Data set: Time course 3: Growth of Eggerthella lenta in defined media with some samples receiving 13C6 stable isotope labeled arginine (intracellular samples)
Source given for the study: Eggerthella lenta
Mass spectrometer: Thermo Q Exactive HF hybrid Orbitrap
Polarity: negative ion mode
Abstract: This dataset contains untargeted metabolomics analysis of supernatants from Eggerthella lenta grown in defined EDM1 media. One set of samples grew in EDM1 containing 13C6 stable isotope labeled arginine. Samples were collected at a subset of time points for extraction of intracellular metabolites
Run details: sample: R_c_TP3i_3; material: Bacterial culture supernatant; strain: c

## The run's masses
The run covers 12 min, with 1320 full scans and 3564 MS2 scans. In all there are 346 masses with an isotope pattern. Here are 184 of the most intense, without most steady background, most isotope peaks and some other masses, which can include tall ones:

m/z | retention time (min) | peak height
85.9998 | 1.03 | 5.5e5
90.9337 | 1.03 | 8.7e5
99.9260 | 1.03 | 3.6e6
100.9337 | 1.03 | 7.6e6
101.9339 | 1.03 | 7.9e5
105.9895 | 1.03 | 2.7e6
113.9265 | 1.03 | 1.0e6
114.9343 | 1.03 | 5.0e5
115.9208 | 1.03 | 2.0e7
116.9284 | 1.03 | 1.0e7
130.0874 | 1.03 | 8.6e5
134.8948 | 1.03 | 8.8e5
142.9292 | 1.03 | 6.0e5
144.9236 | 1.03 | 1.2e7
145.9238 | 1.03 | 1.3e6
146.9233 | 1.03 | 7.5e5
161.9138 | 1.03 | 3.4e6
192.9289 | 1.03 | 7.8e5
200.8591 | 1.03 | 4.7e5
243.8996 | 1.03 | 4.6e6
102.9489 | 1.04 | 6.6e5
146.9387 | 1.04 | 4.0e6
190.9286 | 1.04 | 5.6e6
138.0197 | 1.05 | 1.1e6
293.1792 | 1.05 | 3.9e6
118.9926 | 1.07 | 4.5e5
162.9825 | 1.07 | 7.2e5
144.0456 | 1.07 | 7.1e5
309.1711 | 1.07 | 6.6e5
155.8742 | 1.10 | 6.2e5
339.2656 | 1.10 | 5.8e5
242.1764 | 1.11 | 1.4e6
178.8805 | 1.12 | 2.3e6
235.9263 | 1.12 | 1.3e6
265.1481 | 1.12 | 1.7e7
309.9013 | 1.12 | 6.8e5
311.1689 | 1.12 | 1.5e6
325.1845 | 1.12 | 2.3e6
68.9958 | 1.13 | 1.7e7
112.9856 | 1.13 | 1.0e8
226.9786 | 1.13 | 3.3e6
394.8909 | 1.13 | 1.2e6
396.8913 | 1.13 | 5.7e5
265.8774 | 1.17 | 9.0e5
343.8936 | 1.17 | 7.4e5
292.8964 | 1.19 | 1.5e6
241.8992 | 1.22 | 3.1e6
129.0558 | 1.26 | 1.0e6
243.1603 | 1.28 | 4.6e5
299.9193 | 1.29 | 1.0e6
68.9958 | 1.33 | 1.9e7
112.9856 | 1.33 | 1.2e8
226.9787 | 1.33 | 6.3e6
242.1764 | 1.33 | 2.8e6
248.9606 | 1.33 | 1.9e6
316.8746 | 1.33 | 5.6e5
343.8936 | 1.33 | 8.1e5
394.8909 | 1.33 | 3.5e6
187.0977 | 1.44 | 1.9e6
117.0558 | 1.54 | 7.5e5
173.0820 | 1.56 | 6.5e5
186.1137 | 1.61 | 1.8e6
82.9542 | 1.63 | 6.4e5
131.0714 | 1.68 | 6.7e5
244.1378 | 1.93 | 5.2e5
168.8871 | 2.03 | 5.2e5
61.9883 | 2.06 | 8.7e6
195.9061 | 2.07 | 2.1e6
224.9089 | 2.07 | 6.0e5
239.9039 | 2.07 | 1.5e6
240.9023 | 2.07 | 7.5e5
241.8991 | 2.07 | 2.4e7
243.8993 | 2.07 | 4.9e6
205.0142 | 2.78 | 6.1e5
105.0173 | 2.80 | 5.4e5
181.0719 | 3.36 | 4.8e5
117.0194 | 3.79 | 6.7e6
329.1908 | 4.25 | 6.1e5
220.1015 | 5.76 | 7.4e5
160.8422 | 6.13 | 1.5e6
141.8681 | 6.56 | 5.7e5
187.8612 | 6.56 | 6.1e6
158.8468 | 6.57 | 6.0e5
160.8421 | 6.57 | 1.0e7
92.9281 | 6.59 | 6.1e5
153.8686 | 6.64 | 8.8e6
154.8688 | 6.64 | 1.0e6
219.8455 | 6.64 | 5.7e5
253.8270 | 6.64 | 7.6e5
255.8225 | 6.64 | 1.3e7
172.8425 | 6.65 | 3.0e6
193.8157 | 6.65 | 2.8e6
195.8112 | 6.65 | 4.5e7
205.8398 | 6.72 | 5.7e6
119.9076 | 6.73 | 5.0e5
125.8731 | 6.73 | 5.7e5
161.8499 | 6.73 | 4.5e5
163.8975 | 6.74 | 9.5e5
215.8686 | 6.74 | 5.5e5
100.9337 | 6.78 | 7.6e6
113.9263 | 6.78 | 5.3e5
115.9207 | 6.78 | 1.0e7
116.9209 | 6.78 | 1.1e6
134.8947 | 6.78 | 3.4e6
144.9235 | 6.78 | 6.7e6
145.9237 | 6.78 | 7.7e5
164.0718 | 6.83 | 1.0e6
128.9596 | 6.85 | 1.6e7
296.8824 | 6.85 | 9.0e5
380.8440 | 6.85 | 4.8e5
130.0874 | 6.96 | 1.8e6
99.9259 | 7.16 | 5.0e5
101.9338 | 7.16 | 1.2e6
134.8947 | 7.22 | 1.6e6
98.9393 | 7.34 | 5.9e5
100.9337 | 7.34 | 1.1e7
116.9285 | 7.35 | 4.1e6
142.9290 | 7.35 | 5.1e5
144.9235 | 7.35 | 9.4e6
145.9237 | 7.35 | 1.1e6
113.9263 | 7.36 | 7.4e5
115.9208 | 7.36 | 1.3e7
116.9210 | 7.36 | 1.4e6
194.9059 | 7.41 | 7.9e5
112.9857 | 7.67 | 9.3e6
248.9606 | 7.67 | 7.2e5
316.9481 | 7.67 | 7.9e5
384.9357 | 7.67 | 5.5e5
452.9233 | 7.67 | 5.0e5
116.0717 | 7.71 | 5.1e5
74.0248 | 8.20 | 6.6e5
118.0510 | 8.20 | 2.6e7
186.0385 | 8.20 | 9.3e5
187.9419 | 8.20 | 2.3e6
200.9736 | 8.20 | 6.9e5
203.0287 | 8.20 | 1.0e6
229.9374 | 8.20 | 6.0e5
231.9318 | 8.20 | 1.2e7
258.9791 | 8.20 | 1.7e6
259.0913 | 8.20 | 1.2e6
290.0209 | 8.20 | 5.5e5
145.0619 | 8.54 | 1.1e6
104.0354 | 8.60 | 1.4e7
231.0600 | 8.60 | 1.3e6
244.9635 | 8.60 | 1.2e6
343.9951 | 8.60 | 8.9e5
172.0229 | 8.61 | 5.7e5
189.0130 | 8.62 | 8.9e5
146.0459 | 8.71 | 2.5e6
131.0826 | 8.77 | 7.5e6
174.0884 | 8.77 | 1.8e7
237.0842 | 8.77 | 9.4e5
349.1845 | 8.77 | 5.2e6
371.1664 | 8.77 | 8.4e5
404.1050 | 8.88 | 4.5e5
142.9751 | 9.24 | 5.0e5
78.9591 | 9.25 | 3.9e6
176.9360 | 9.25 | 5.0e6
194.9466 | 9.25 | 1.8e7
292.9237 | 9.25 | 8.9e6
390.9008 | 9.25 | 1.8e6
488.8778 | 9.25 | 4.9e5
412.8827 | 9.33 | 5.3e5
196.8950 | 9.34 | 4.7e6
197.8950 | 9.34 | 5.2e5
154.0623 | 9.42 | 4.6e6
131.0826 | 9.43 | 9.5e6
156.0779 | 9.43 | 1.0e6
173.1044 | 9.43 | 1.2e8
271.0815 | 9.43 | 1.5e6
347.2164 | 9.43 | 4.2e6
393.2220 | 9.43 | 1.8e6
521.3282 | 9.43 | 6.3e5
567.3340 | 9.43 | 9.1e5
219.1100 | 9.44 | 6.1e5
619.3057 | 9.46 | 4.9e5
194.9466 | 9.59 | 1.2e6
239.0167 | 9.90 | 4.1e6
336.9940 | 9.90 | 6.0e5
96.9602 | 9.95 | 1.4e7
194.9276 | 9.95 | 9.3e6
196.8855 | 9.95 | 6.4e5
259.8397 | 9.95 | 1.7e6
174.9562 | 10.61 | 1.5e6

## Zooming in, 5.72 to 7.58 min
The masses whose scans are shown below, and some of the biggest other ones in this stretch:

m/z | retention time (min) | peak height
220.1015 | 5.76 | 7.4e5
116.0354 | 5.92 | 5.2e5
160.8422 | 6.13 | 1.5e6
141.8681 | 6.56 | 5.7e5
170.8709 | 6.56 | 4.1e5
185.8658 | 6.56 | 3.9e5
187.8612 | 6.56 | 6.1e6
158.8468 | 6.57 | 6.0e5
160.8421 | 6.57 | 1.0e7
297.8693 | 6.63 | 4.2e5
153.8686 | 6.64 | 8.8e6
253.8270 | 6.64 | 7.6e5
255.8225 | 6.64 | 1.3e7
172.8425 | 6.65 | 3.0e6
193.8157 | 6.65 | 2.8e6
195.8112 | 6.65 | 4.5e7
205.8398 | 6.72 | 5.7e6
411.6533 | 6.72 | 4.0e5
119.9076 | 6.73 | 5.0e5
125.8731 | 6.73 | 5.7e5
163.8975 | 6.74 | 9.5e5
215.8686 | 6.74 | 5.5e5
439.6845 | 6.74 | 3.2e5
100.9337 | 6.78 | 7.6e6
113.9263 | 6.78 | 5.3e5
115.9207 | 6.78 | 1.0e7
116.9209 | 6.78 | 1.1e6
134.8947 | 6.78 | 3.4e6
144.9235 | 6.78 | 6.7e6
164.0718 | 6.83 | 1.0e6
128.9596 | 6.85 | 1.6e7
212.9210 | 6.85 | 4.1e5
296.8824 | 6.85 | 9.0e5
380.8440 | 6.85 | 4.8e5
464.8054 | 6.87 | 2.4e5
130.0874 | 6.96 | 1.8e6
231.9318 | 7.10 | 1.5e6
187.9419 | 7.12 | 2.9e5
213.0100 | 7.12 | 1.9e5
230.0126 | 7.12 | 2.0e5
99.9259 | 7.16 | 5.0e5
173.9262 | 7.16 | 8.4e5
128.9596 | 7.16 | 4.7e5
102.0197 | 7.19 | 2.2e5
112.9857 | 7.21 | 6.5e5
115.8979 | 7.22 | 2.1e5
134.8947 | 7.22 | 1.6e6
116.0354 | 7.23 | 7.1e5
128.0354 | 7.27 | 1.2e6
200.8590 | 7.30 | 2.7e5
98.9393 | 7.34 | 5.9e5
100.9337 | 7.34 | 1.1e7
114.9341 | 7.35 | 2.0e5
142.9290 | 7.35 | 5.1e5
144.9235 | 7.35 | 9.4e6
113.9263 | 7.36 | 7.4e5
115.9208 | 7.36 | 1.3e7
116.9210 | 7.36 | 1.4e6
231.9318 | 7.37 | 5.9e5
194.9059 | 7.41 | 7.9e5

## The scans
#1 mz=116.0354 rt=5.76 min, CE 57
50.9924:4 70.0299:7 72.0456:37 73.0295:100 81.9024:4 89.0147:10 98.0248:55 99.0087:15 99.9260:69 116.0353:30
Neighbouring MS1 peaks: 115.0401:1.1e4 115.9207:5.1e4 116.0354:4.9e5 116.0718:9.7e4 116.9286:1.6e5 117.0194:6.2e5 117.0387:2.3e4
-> Ion formula C4H6NO3-; adduct and structure open.
Peak formulas, by exact mass:
70.0299 = C3H4NO- (loss of CH2O2)
72.0456 = C3H6NO- (loss of CO2)
73.0295 = C3H5O2- (loss of HNCO)
98.0248 = C4H4NO2- (loss of H2O)
99.0087 = C4H3O3- (loss of NH3)
116.0353 = C4H6NO3- (precursor)

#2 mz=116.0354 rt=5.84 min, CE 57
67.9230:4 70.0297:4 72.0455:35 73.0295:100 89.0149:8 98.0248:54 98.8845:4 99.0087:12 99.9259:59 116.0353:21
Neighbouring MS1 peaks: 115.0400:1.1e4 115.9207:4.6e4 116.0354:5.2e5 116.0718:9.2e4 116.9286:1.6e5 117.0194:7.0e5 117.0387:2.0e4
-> Ion formula C4H6NO3-; adduct and structure open.
Peak formulas, by exact mass:
70.0297 = C3H4NO- (loss of CH2O2)
72.0455 = C3H6NO- (loss of CO2)
73.0295 = C3H5O2- (loss of HNCO)
98.0248 = C4H4NO2- (loss of H2O)
99.0087 = C4H3O3- (loss of NH3)
116.0353 = C4H6NO3- (precursor)

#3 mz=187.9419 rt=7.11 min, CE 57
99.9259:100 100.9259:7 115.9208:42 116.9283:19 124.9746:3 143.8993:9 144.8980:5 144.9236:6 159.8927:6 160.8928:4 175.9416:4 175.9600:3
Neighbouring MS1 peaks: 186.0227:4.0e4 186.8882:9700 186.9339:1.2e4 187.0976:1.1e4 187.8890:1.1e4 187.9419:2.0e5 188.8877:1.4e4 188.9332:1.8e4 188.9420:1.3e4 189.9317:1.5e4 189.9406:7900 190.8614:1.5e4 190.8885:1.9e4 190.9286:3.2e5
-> Reads as inorganic or metal-containing ion.

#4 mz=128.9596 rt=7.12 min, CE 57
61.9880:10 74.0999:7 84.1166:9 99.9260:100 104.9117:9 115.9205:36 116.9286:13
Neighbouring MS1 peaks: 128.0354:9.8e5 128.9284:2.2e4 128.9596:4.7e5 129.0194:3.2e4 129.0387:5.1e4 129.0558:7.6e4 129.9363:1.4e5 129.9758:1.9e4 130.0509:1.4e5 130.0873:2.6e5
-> Reads as inorganic or metal-containing ion.

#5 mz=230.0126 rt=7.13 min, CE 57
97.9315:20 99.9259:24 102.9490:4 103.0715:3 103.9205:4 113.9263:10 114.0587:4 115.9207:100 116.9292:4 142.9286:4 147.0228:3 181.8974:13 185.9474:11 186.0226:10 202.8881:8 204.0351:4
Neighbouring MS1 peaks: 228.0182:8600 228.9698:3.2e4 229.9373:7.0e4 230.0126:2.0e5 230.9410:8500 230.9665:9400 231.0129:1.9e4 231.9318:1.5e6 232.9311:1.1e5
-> Reads as inorganic or metal-containing ion.

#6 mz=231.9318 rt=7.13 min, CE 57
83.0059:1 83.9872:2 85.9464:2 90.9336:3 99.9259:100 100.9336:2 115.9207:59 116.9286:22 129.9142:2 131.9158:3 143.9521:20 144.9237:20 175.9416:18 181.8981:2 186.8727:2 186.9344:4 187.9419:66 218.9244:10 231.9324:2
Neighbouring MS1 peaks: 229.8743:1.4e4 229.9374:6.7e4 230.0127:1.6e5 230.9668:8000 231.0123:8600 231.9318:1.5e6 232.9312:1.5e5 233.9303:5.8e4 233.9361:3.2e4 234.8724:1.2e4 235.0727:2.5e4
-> Reads as inorganic or metal-containing ion.

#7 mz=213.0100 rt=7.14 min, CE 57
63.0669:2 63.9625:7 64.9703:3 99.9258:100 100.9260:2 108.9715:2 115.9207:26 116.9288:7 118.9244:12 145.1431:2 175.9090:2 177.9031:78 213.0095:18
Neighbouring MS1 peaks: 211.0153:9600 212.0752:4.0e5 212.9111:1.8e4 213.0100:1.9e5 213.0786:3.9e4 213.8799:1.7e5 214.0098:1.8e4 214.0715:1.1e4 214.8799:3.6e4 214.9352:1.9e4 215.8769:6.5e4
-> Reads as inorganic or metal-containing ion.

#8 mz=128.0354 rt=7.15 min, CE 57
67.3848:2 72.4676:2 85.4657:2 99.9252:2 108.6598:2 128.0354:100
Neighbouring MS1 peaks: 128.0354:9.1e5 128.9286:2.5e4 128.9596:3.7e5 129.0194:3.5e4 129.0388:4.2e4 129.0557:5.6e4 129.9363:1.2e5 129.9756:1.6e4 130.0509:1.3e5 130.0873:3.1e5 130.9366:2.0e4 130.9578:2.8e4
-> Ion formula C5H6NO3-; adduct and structure open. A better scan would help confirm this.

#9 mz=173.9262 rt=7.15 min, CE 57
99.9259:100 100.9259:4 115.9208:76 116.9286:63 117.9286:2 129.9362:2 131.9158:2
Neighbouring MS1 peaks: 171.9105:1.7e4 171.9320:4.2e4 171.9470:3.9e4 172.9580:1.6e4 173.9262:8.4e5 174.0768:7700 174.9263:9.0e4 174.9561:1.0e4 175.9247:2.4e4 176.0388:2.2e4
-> Reads as metal adduct ion.

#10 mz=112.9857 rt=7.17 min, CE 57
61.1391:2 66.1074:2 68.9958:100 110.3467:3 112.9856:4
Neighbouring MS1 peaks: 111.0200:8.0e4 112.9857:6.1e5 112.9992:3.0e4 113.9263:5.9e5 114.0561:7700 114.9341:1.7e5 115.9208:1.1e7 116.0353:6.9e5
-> Likely Trifluoroacetic acid, O=C(O)C(F)(F)F (C2HF3O2, [M-H]-). A better scan would help confirm this.
Peak formulas, by exact mass:
68.9958 = CF3- (loss of CO2)
112.9856 = C2F3O2- (precursor)
Possible structures for C2HF3O2 [M-H]- (probability):
Trifluoroacetic acid, O=C(O)C(F)(F)F, p=76%
something else, p=24%

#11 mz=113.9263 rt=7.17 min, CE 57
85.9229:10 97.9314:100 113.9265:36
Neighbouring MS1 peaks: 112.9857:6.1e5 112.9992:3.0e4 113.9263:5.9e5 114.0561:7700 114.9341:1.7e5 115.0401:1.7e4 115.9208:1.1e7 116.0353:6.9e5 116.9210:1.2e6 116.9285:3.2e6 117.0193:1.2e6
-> Reads as inorganic or metal-containing ion. A better scan would help confirm this.

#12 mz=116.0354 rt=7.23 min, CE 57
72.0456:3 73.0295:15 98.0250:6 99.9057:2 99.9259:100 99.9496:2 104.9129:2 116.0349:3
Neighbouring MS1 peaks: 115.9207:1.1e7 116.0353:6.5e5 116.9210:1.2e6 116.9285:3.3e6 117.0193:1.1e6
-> Ion formula C4H6NO3-; adduct and structure open. Much of the strong signal is not assigned to this ion. The spectrum may be mixed.

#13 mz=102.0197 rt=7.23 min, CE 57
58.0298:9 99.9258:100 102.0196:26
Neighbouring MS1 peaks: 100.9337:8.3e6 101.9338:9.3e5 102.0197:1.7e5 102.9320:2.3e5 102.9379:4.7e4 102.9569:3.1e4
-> Best ion formula, uncertain: C3H4NO3-. The spectrum may be mixed.

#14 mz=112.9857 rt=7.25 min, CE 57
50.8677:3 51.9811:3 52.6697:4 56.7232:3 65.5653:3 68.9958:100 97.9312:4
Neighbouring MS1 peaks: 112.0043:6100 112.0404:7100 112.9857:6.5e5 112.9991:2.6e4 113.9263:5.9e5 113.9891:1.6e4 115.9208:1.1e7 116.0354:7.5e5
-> Likely Trifluoroacetic acid, O=C(O)C(F)(F)F (C2HF3O2, [M-H]-).
Peak formulas, by exact mass:
68.9958 = CF3- (loss of CO2)
Possible structures for C2HF3O2 [M-H]- (probability):
Trifluoroacetic acid, O=C(O)C(F)(F)F, p=76%
something else, p=24%

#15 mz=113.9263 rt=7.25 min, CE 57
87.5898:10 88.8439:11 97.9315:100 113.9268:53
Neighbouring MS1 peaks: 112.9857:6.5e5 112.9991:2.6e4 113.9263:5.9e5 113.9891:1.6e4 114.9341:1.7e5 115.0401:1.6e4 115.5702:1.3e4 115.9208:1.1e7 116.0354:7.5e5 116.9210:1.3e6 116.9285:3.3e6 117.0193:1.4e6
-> Reads as inorganic or metal-containing ion. A better scan would help confirm this.

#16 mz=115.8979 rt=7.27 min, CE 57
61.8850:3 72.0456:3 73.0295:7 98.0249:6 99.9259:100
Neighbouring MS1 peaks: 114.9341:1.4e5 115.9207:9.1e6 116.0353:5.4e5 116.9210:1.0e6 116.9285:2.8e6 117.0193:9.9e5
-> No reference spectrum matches. Formula: undetermined. The spectrum may be mixed.

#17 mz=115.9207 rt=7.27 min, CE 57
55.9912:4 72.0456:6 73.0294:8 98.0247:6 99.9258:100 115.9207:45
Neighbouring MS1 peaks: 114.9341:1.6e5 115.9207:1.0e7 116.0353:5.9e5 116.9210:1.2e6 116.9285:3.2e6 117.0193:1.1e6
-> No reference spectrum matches. Formula: undetermined.

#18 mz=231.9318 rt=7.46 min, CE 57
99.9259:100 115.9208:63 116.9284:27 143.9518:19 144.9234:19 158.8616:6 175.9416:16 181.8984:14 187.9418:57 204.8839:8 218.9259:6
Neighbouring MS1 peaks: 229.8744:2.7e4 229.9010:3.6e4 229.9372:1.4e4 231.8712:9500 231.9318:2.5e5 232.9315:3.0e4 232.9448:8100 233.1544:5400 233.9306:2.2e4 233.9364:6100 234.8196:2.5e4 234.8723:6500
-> Reads as inorganic or metal-containing ion.

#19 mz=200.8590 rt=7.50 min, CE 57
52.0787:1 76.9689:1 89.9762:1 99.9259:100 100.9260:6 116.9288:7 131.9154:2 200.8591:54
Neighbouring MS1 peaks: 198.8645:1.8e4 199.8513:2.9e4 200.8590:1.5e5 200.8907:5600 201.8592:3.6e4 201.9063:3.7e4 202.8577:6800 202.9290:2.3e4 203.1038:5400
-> Reads as inorganic or metal-containing ion.

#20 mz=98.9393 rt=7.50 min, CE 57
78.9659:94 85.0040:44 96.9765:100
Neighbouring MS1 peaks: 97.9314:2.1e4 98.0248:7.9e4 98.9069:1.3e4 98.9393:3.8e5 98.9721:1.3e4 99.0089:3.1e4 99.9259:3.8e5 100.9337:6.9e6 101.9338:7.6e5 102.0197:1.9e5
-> Reads as inorganic or metal-containing ion. A better scan would help confirm this.

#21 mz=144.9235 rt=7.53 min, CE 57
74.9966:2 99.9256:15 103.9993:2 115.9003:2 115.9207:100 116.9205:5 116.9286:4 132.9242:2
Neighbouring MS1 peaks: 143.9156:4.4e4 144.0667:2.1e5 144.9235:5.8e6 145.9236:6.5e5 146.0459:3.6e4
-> Reads as inorganic or metal-containing ion.

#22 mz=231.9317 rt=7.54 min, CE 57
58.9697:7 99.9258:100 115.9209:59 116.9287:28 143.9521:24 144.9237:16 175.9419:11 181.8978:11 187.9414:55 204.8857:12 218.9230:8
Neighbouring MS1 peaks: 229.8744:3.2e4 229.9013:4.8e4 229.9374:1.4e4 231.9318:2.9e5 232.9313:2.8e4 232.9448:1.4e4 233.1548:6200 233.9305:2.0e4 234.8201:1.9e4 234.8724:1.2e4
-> Reads as inorganic or metal-containing ion.

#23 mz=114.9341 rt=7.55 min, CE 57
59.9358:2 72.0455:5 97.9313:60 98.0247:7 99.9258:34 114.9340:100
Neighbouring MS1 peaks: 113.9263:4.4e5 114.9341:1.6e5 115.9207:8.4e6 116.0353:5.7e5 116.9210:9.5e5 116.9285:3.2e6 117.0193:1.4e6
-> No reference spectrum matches. Formula: undetermined.

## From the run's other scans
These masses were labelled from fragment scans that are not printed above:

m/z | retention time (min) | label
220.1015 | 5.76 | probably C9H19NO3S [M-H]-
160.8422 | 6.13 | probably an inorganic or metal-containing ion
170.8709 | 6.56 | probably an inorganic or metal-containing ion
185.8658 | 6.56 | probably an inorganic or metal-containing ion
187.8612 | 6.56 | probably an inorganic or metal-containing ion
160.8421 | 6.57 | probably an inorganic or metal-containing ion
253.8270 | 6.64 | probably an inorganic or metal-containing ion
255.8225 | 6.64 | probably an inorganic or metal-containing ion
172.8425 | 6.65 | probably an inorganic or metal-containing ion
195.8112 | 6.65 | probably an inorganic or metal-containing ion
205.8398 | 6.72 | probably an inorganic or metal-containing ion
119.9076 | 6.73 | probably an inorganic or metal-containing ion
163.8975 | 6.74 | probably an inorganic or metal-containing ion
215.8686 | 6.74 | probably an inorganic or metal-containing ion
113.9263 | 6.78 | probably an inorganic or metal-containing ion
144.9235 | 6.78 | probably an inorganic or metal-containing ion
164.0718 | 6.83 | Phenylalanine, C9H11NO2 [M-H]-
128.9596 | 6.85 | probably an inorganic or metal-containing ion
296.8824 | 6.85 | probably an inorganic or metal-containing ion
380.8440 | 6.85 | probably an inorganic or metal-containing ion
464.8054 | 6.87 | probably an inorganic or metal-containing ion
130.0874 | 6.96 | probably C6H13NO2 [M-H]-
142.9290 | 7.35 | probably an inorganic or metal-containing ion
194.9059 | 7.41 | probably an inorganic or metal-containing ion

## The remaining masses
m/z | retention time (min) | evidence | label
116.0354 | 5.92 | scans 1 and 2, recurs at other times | C4H6NO3- (perhaps background, or a peak's tail)
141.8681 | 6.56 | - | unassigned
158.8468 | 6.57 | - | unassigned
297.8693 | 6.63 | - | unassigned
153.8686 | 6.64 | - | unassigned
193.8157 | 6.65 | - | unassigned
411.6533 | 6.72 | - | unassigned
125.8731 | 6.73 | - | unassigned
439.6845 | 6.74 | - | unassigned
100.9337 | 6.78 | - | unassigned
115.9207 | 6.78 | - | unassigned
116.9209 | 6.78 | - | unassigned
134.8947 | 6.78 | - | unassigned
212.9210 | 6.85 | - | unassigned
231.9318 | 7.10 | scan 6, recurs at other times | probably an inorganic or metal-containing ion (perhaps background, or a peak's tail)
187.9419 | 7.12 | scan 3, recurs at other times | probably an inorganic or metal-containing ion (perhaps background, or a peak's tail)
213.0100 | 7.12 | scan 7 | probably an inorganic or metal-containing ion
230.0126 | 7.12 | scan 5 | probably an inorganic or metal-containing ion
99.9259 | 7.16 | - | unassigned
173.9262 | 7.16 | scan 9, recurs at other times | probably a metal adduct ion (perhaps background, or a peak's tail)
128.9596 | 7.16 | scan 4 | probably an inorganic or metal-containing ion
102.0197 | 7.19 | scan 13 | tentatively C3H4NO3- (the spectrum may be mixed)
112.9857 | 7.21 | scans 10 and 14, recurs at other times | likely Trifluoroacetic acid, C2HF3O2 [M-H]-, usually a lab contaminant (perhaps background, or a peak's tail)
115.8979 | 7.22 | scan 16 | unassigned
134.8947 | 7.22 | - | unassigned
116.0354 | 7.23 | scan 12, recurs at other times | probably C4H6NO3- (the spectrum may be mixed) (perhaps background, or a peak's tail)
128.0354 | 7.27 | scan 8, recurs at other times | probably C5H6NO3- (perhaps background, or a peak's tail)
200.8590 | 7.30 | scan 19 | probably an inorganic or metal-containing ion
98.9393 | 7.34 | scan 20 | probably an inorganic or metal-containing ion
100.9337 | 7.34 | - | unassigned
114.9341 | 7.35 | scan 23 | unassigned
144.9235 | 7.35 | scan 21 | probably an inorganic or metal-containing ion
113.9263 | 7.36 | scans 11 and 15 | probably an inorganic or metal-containing ion
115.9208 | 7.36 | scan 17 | unassigned
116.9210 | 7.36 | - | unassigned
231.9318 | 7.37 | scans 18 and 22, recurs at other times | probably an inorganic or metal-containing ion (perhaps background, or a peak's tail)